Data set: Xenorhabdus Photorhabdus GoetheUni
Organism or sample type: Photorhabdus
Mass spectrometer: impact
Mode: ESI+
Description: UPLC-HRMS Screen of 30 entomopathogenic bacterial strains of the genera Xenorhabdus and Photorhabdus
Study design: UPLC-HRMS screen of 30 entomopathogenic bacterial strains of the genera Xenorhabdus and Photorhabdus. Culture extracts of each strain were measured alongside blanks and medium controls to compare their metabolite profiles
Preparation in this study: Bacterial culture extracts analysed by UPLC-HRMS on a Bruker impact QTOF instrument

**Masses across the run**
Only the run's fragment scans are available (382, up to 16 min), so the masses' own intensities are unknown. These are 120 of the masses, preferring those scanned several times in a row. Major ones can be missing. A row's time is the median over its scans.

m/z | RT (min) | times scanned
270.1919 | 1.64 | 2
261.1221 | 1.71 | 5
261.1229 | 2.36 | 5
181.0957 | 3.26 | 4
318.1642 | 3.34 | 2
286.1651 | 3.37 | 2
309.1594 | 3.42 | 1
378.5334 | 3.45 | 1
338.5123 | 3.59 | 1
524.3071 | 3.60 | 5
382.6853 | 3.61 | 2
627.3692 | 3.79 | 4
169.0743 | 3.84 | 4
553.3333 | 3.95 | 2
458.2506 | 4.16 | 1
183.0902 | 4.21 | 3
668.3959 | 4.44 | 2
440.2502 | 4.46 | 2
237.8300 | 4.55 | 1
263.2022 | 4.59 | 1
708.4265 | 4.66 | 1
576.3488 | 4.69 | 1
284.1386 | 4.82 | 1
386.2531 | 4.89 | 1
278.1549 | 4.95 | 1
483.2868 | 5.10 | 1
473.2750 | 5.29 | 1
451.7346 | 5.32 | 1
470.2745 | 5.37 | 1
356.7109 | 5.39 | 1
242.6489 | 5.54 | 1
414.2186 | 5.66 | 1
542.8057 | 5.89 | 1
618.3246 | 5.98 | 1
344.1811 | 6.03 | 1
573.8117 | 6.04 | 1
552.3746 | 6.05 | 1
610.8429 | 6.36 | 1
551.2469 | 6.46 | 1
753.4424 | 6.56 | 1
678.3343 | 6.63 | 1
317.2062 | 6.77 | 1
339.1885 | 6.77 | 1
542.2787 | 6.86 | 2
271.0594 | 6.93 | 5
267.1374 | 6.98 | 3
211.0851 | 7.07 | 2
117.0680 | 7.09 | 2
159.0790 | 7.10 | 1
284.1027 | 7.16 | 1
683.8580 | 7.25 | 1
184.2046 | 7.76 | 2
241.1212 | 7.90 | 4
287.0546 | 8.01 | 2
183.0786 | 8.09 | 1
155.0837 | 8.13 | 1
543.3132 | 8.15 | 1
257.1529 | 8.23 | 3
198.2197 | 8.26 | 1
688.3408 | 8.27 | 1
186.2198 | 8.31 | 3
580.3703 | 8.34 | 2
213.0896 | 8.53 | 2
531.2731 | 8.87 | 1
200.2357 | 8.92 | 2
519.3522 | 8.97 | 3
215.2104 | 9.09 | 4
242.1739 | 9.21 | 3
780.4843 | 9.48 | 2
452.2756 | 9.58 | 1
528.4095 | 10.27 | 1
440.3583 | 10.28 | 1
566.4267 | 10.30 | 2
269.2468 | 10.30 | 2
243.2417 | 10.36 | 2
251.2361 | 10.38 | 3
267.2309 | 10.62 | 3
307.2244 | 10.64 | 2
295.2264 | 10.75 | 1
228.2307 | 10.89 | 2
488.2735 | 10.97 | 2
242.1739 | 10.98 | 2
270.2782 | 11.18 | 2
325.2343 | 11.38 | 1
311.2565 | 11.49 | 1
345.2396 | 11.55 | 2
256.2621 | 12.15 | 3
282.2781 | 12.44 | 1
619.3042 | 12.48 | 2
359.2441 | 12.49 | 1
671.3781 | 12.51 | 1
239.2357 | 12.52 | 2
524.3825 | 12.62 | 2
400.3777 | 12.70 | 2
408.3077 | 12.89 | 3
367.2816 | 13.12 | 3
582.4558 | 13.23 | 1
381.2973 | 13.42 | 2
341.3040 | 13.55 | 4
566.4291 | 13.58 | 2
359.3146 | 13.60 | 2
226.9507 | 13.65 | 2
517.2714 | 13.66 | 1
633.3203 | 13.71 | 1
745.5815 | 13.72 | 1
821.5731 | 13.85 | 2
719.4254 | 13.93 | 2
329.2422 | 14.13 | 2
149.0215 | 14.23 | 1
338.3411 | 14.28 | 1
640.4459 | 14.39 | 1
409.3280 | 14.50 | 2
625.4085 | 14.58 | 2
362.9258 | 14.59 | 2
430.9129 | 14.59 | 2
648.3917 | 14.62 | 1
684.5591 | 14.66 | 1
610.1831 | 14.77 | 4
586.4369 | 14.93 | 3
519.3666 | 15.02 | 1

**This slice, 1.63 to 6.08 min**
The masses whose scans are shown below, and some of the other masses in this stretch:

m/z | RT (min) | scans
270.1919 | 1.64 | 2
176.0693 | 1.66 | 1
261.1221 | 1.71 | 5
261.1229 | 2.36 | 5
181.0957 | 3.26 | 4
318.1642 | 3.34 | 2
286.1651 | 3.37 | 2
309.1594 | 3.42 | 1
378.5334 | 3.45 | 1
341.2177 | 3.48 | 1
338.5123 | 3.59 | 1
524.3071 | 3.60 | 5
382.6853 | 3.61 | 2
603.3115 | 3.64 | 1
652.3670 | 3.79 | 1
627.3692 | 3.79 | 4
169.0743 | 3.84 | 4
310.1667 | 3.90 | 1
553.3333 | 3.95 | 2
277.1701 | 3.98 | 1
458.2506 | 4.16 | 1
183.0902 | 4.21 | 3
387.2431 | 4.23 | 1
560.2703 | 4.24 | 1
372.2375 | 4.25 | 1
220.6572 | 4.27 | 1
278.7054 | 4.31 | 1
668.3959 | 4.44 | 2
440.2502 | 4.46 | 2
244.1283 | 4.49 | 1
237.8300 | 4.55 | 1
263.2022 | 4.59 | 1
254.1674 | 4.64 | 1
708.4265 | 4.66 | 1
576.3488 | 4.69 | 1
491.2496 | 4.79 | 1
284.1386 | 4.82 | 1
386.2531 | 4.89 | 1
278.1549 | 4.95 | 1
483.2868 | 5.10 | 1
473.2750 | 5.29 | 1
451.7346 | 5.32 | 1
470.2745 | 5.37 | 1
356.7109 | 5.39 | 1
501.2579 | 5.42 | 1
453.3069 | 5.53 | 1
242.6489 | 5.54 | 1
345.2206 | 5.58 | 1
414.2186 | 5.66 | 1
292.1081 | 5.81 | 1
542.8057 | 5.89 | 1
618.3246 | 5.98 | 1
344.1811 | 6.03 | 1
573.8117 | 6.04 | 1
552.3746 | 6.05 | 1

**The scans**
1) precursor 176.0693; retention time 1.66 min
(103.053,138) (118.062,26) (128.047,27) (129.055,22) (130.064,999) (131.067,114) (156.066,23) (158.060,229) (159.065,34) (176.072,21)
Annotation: Ion C10H10NO2+, likely [M+H]+ of C10H9NO2; structure open. Confidence 0.79.
Peak formulas, by exact mass: 103.053: C8H7+ (C2H3NO2 lost) | 130.064: C9H8N+ (CH2O2 lost) | 158.060: C10H8NO+ (H2O lost)
Structure candidates for C10H9NO2 [M+H]+, most likely first: Indole-3-acetic acid, O=C(O)Cc1c[nH]c2ccccc12: 0.31 | Indole-2-acetic acid, O=C(O)Cc1cc2ccccc2[nH]1: 0.12 | not listed: 0.57

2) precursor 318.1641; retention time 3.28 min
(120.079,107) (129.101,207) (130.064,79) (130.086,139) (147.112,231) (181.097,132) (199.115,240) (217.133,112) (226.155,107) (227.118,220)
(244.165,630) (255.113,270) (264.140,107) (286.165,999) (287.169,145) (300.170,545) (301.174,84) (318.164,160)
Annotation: Tentative composition C13H24N3O6+. This spectrum alone may not be enough to confirm it.

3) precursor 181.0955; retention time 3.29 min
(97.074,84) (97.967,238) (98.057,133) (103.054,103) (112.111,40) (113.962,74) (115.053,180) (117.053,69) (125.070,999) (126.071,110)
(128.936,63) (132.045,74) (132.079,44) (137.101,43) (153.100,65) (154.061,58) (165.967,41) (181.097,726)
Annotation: Tentative composition C9H13N2O2+. This scan alone may not settle the call. Confidence 0.80.
Peak formulas, by exact mass: 97.074: C5H9N2+ (C4H4O2 lost) | 98.057: C5H8NO+ (C4H5NO lost) | 103.054: C8H7+ (CH6N2O2 lost) | 125.070: C6H9N2O+ (C3H4O lost) | 132.045: C8H6NO+ | 153.100: C8H13N2O+ (CO lost) | 181.097: C9H13N2O2+ precursor

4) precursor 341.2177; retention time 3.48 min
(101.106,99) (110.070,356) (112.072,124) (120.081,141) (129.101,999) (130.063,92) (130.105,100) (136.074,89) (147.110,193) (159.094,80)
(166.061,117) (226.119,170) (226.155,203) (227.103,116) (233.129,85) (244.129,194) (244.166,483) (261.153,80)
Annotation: Tentatively prolylprolyllysine, NCCCCC(NC(=O)C1CCCN1C(=O)C1CCCN1)C(=O)O or a related isomer (C16H28N4O4, [M+H]+). Confidence 0.63.
Peak formulas, by exact mass: 101.106: C5H13N2+ | 110.070: C5H8N3+ | 120.081: C8H10N+ | 129.101: C6H13N2O+ | 130.063: C9H8N+ | 136.074: C8H10NO+ | 147.110: C6H15N2O2+ (C10H14N2O2 lost) | 261.153: C10H21N4O4+ (C6H8 lost)
Structure candidates for C16H28N4O4 [M+H]+, most likely first: prolylprolyllysine, NCCCCC(NC(=O)C1CCCN1C(=O)C1CCCN1)C(=O)O: 0.07 | Pro-Lys-Pro, NCCCCC(NC(=O)C1CCCN1)C(=O)N1CCCC1C(=O)O: 0.06 | not listed: 0.87

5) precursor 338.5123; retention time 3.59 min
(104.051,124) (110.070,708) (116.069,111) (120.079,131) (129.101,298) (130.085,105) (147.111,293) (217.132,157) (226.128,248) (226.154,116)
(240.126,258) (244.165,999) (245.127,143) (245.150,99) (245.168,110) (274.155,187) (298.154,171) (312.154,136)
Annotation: By mass alone: 116.069 C5H10NO2+.

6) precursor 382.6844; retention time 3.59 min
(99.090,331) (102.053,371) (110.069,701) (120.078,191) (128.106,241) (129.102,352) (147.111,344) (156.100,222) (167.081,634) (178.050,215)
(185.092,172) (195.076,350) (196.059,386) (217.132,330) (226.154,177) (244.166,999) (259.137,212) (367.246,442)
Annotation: By mass alone: 102.053 C4H8NO2+, 99.090 C5H11N2+.

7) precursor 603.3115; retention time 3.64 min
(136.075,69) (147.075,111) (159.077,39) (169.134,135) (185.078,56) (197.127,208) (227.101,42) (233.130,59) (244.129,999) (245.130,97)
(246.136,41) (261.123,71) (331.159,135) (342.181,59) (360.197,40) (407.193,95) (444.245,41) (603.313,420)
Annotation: [M+H]+ of C29H42N6O8; probably CC(C)C(N)C(=O)N1CCCC1C(=O)NC(Cc1ccc(O)cc1)C(=O)N1CCCC1C(=O)NC(CCC(N)=O)C(=O)O or a near isomer. Confidence 0.75. Likely class: Polypeptides.
Peak formulas, by exact mass: 136.075: C8H10NO+ | 147.075: C5H11N2O3+ | 169.134: C9H17N2O+ | 197.127: C10H17N2O2+ | 233.130: C18H17+ | 603.313: C29H43N6O8+ precursor

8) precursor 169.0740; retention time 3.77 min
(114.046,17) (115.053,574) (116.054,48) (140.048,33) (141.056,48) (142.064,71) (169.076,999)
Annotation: Tentatively Norharman, c1ccc2c(c1)[nH]c1cnccc12 (C11H8N2, [M+H]+). Confidence 0.59. Likely class: Indoles and derivatives.
Peak formulas, by exact mass: 115.053: C9H7+ (C2H2N2 lost) | 140.048: C10H6N+ (CH3N lost) | 142.064: C10H8N+ (HCN lost) | 169.076: C11H9N2+ precursor
Structure candidates for C11H8N2 [M+H]+, most likely first: Norharman, c1ccc2c(c1)[nH]c1cnccc12: 0.59 | 5-Carboline, c1ccc2c(c1)[nH]c1ccncc12: 0.05 | not listed: 0.36

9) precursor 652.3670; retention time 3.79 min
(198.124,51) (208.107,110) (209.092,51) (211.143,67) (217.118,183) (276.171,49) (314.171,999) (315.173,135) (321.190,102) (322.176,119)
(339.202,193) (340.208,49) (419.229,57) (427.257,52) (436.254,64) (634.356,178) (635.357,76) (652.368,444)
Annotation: Ion C30H50N7O9+, likely [M+H]+ of C30H49N7O9; structure open. Confidence 0.90. Likely class: Polypeptides.
Peak formulas, by exact mass: 208.107: C10H14N3O2+ | 209.092: C10H13N2O3+ | 211.143: C11H19N2O2+ | 634.356: C30H48N7O8+ (H2O lost)
Structure candidates for C30H49N7O9 [M+H]+, most likely first: CC(C)CC(NC(=O)C1CCCN1C(=O)C(N)CCC(N)=O)C(=O)N1CCCC1C(=O)N1CCCC1C(=O)NC(C(=O)O)C(C)O (in silico): 0.13 | not listed: 0.87

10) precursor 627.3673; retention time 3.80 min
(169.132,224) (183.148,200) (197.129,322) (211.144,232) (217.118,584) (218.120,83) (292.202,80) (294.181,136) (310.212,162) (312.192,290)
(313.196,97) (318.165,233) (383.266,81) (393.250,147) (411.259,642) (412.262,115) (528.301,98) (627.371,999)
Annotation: Tentatively CCC(C)C(NC(=O)C1CCCN1C(=O)C(N)C(C)C)C(=O)NC(C(=O)N1CCCC1C(=O)NC(C(=O)O)C(C)O)C(C)O or a related isomer (C29H50N6O9, [M+H]+). Confidence 0.52. Likely class: Polypeptides.
Peak formulas, by exact mass: 169.132: C9H17N2O+ | 183.148: C10H19N2O+ | 393.250: C20H33N4O4+ | 528.301: C24H42N5O8+ (C5H9NO lost) | 627.371: C29H51N6O9+ precursor
Structure candidates for C29H50N6O9 [M+H]+, most likely first: CCC(C)C(NC(=O)C1CCCN1C(=O)C(N)C(C)C)C(=O)NC(C(=O)N1CCCC1C(=O)NC(C(=O)O)C(C)O)C(C)O: 0.38 | CC(C)CC(NC(=O)C1CCCN1C(=O)C(N)C(C)C)C(=O)NC(C(=O)N1CCCC1C(=O)NC(C(=O)O)C(C)O)C(C)O (in silico): 0.04 | not listed: 0.58

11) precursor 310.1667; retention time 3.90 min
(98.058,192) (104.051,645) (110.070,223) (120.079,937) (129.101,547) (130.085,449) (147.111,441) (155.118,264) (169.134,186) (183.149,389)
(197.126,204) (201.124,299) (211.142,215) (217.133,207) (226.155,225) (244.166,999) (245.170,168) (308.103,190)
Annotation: Not annotated.

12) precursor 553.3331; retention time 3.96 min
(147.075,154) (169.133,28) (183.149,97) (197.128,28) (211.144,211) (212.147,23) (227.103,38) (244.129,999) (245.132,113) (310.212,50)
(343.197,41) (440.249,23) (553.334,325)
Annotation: Tentatively CC(C)CC(N)C(=O)N1CCCC1C(=O)NC(C(=O)N1CCCC1C(=O)NC(CCC(N)=O)C(=O)O)C(C)C or a related isomer (C26H44N6O7, [M+H]+). Confidence 0.54.
Peak formulas, by exact mass: 147.075: C5H11N2O3+ | 183.149: C10H19N2O+ | 553.334: C26H45N6O7+ precursor

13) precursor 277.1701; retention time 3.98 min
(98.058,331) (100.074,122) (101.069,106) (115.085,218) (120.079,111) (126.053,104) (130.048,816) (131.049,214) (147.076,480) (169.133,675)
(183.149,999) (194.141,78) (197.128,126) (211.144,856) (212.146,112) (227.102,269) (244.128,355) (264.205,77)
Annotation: By mass alone: 115.085 C5H11N2O+, 101.069 C4H9N2O+.

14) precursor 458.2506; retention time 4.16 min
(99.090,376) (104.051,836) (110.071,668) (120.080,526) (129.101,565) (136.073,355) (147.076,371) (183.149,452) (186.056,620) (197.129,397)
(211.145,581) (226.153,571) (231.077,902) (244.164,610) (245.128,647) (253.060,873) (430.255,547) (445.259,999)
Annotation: Tentative composition C22H32N7O4+. This spectrum alone may not be enough to confirm it. Confidence 0.53.
Peak formulas, by exact mass: 99.090: C5H11N2+ | 110.071: C5H8N3+ | 120.080: C8H10N+ | 129.101: C6H13N2O+ | 136.073: C8H10NO+ | 147.076: C5H11N2O3+ | 183.149: C10H19N2O+ | 211.145: C16H19+ | 226.153: C11H20N3O2+ | 231.077: C17H11O+ | 244.164: C11H22N3O3+ | 253.060: C14H9N2O3+ | 430.255: C21H32N7O3+ (CO lost)
Structure candidates for C22H31N7O4 [M+H]+, most likely first: NC(N)=NCCCC(N)C(=O)NC(Cc1c[nH]c2ccccc12)C(=O)N1CCCC1C(=O)O: 0.27 | not listed: 0.73

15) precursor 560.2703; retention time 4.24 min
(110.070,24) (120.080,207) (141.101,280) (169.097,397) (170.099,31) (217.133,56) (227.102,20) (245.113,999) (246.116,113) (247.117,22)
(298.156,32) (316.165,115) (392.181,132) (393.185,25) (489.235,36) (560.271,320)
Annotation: [M+H]+ of C27H37N5O8; probably CC(N)C(=O)N1CCCC1C(=O)NC(Cc1ccccc1)C(=O)N1CCCC1C(=O)NC(CCC(=O)O)C(=O)O or a near isomer. Confidence 0.76.
Peak formulas, by exact mass: 120.080: C8H10N+ | 141.101: C7H13N2O+ | 169.097: C8H13N2O2+ | 217.133: C13H17N2O+ | 560.271: C27H38N5O8+ precursor

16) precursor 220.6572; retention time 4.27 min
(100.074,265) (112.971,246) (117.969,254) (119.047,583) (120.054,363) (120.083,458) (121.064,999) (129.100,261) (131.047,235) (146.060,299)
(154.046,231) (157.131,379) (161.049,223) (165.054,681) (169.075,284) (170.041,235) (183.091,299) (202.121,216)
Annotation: No confident match or formula.

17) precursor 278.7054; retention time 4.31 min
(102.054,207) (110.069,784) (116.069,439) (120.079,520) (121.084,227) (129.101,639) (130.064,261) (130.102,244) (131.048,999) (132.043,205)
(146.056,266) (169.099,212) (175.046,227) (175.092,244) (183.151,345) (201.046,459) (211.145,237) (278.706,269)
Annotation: Not annotated.

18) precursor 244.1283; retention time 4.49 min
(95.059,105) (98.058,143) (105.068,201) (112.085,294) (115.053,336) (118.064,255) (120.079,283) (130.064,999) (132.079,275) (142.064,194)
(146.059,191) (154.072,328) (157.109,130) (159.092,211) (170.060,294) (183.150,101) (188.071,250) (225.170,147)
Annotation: Tentative composition C10H18N3O4+. May be an in-source fragment. Confidence 0.59.
Peak formulas, by exact mass: 95.059: C5H7N2+ (C5H11NO4 lost) | 98.058: C5H8NO+ (C5H10N2O3 lost) | 105.068: C8H9+ (C2H9N3O4 lost) | 112.085: C5H10N3+ (C5H8O4 lost) | 115.053: C9H7+ | 118.064: C8H8N+ | 120.079: C8H10N+ (C2H8N2O4 lost) | 130.064: C9H8N+ | 132.079: C9H10N+ | 146.059: C9H8NO+

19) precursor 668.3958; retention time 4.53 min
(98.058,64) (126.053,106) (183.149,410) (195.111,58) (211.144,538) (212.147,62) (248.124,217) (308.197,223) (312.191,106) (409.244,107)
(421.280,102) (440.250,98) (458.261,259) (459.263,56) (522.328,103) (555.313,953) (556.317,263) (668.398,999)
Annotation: Tentatively CCC(C)C(N)C(=O)N1CCCC1C(=O)N1CCCC1C(=O)NC(CC(C)C)C(=O)NC(C(=O)NC(CCC(N)=O)C(=O)O)C(C)O or a related isomer (C31H53N7O9, [M+H]+). Confidence 0.52. Likely class: Polypeptides.
Peak formulas, by exact mass: 98.058: C5H8NO+ | 126.053: C6H8NO2+ | 183.149: C10H19N2O+ | 195.111: C10H15N2O2+ | 440.250: C20H34N5O6+ | 668.398: C31H54N7O9+ precursor
Structure candidates for C31H53N7O9 [M+H]+, most likely first: CCC(C)C(N)C(=O)N1CCCC1C(=O)N1CCCC1C(=O)NC(CC(C)C)C(=O)NC(C(=O)NC(CCC(N)=O)C(=O)O)C(C)O: 0.37 | CCC(C)C(N)C(=O)N1CCCC1C(=O)N1CCCC1C(=O)NC(C(=O)NC(C(=O)NC(CCC(N)=O)C(=O)O)C(C)O)C(C)CC (in silico): 0.03 | not listed: 0.60

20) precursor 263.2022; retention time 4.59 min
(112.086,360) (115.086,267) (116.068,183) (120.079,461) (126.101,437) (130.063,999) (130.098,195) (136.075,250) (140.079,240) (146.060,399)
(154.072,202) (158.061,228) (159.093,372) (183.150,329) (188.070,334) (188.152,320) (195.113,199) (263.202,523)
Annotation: By mass alone: 116.068 C5H10NO2+.

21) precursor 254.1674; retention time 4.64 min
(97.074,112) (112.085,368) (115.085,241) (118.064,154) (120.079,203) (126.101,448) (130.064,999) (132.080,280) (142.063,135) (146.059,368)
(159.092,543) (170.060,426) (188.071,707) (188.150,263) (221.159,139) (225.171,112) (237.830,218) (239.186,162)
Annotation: No annotation.

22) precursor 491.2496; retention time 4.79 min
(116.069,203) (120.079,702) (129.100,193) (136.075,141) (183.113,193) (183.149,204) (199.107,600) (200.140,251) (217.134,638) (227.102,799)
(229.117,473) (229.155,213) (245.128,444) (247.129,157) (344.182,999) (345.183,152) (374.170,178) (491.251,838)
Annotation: Ion C24H35N4O7+, likely [M+H]+ of C24H34N4O7; structure open. Confidence 0.96.
Peak formulas, by exact mass: 116.069: C5H10NO2+ | 120.079: C8H10N+ | 129.100: C6H13N2O+ | 136.075: C8H10NO+ | 183.113: C14H15+ | 183.149: C10H19N2O+ | 199.107: C9H15N2O3+ | 200.140: C14H18N+ | 217.134: C13H17N2O+ | 229.117: C10H17N2O4+ | 491.251: C24H35N4O7+ precursor
Structure candidates for C24H34N4O7 [M+H]+, most likely first: CC(C)C(NC(=O)C(CCC(=O)O)NC(=O)C1CCCN1C(=O)C(N)Cc1ccccc1)C(=O)O (in silico): 0.23 | not listed: 0.77

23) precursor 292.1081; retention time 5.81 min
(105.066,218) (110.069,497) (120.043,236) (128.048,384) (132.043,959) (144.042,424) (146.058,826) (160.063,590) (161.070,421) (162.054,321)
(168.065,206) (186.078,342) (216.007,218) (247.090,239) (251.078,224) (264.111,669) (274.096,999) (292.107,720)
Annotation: Precursor loses H2O to 274.096, CO to 264.111. Tentative formulas, best first: C17H14N3O2+ 0.48.

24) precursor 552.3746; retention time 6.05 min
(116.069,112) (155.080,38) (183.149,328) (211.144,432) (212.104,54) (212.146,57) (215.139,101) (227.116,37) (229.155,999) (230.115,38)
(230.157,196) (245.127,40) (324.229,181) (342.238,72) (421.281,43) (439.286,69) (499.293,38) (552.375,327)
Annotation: Ion C28H50N5O6+, likely [M+H]+ of C28H49N5O6; structure open. Confidence 0.91. Likely class: Carboxylic acids and derivatives.
Peak formulas, by exact mass: 116.069: C5H10NO2+ | 183.149: C10H19N2O+ | 324.229: C17H30N3O3+ | 439.286: C22H39N4O5+ (C6H11NO lost) | 552.375: C28H50N5O6+ precursor
Structure candidates for C28H49N5O6 [M+H]+, most likely first: CCC(C)C(N)C(=O)N1CCCC1C(=O)NC(C(=O)N1CCCC1C(=O)NC(C(=O)O)C(C)CC)C(C)CC (in silico): 0.16 | CC(C)CC(N)C(=O)N1CCCC1C(=O)NC(CC(C)C)C(=O)N1CCCC1C(=O)NC(CC(C)C)C(=O)O: 0.05 | not listed: 0.79

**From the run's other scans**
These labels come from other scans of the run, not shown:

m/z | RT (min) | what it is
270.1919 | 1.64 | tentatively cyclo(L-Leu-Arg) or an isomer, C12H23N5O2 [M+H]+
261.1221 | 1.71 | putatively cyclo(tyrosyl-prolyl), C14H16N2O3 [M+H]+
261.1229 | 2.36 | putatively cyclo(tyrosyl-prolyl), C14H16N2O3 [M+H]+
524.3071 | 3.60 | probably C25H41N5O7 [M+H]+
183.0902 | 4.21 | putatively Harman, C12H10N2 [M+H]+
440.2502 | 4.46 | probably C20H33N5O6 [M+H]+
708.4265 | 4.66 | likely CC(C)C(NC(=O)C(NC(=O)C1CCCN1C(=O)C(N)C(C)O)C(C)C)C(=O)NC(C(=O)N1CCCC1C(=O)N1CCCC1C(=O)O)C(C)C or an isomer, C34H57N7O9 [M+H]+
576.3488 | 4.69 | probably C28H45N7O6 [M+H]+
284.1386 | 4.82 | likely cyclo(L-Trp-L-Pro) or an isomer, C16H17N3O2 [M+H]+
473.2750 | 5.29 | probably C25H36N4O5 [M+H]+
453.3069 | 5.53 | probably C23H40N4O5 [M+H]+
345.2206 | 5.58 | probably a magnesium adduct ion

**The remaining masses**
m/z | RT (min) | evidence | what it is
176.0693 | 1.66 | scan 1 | probably C10H9NO2 [M+H]+
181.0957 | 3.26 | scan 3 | tentatively C9H13N2O2+
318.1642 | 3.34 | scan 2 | tentatively C13H24N3O6+
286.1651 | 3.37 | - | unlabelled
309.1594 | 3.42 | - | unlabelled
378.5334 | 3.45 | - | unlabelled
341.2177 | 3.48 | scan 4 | tentatively prolylprolyllysine or an isomer, C16H28N4O4 [M+H]+
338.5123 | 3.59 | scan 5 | unlabelled
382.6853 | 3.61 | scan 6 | unlabelled
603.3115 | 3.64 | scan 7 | likely CC(C)C(N)C(=O)N1CCCC1C(=O)NC(Cc1ccc(O)cc1)C(=O)N1CCCC1C(=O)NC(CCC(N)=O)C(=O)O or an isomer, C29H42N6O8 [M+H]+
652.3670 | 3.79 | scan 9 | probably C30H49N7O9 [M+H]+
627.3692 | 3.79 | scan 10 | tentatively CCC(C)C(NC(=O)C1CCCN1C(=O)C(N)C(C)C)C(=O)NC(C(=O)N1CCCC1C(=O)NC(C(=O)O)C(C)O)C(C)O or an isomer, C29H50N6O9 [M+H]+
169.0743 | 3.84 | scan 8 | tentatively Norharman, C11H8N2 [M+H]+
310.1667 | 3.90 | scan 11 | unlabelled
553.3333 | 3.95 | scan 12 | tentatively CC(C)CC(N)C(=O)N1CCCC1C(=O)NC(C(=O)N1CCCC1C(=O)NC(CCC(N)=O)C(=O)O)C(C)C or an isomer, C26H44N6O7 [M+H]+
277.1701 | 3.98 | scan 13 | unlabelled
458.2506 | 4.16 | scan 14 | tentatively C22H32N7O4+
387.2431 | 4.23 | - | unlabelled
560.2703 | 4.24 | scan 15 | likely CC(N)C(=O)N1CCCC1C(=O)NC(Cc1ccccc1)C(=O)N1CCCC1C(=O)NC(CCC(=O)O)C(=O)O or an isomer, C27H37N5O8 [M+H]+
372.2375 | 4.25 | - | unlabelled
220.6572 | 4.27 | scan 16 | unlabelled
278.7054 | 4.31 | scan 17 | unlabelled
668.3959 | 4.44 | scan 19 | tentatively CCC(C)C(N)C(=O)N1CCCC1C(=O)N1CCCC1C(=O)NC(CC(C)C)C(=O)NC(C(=O)NC(CCC(N)=O)C(=O)O)C(C)O or an isomer, C31H53N7O9 [M+H]+
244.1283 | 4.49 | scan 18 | tentatively C10H18N3O4+
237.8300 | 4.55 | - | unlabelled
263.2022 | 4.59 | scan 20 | unlabelled
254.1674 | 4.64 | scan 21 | unlabelled
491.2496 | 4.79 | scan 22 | probably C24H34N4O7 [M+H]+
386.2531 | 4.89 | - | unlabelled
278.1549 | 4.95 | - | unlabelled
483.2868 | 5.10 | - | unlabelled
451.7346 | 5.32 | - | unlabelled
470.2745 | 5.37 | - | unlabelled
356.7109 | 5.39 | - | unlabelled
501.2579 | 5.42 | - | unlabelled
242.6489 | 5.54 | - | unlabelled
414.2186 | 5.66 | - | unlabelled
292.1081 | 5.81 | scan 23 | unlabelled
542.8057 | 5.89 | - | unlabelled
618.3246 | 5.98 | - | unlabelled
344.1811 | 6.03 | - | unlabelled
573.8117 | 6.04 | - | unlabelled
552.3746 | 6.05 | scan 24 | probably C28H49N5O6 [M+H]+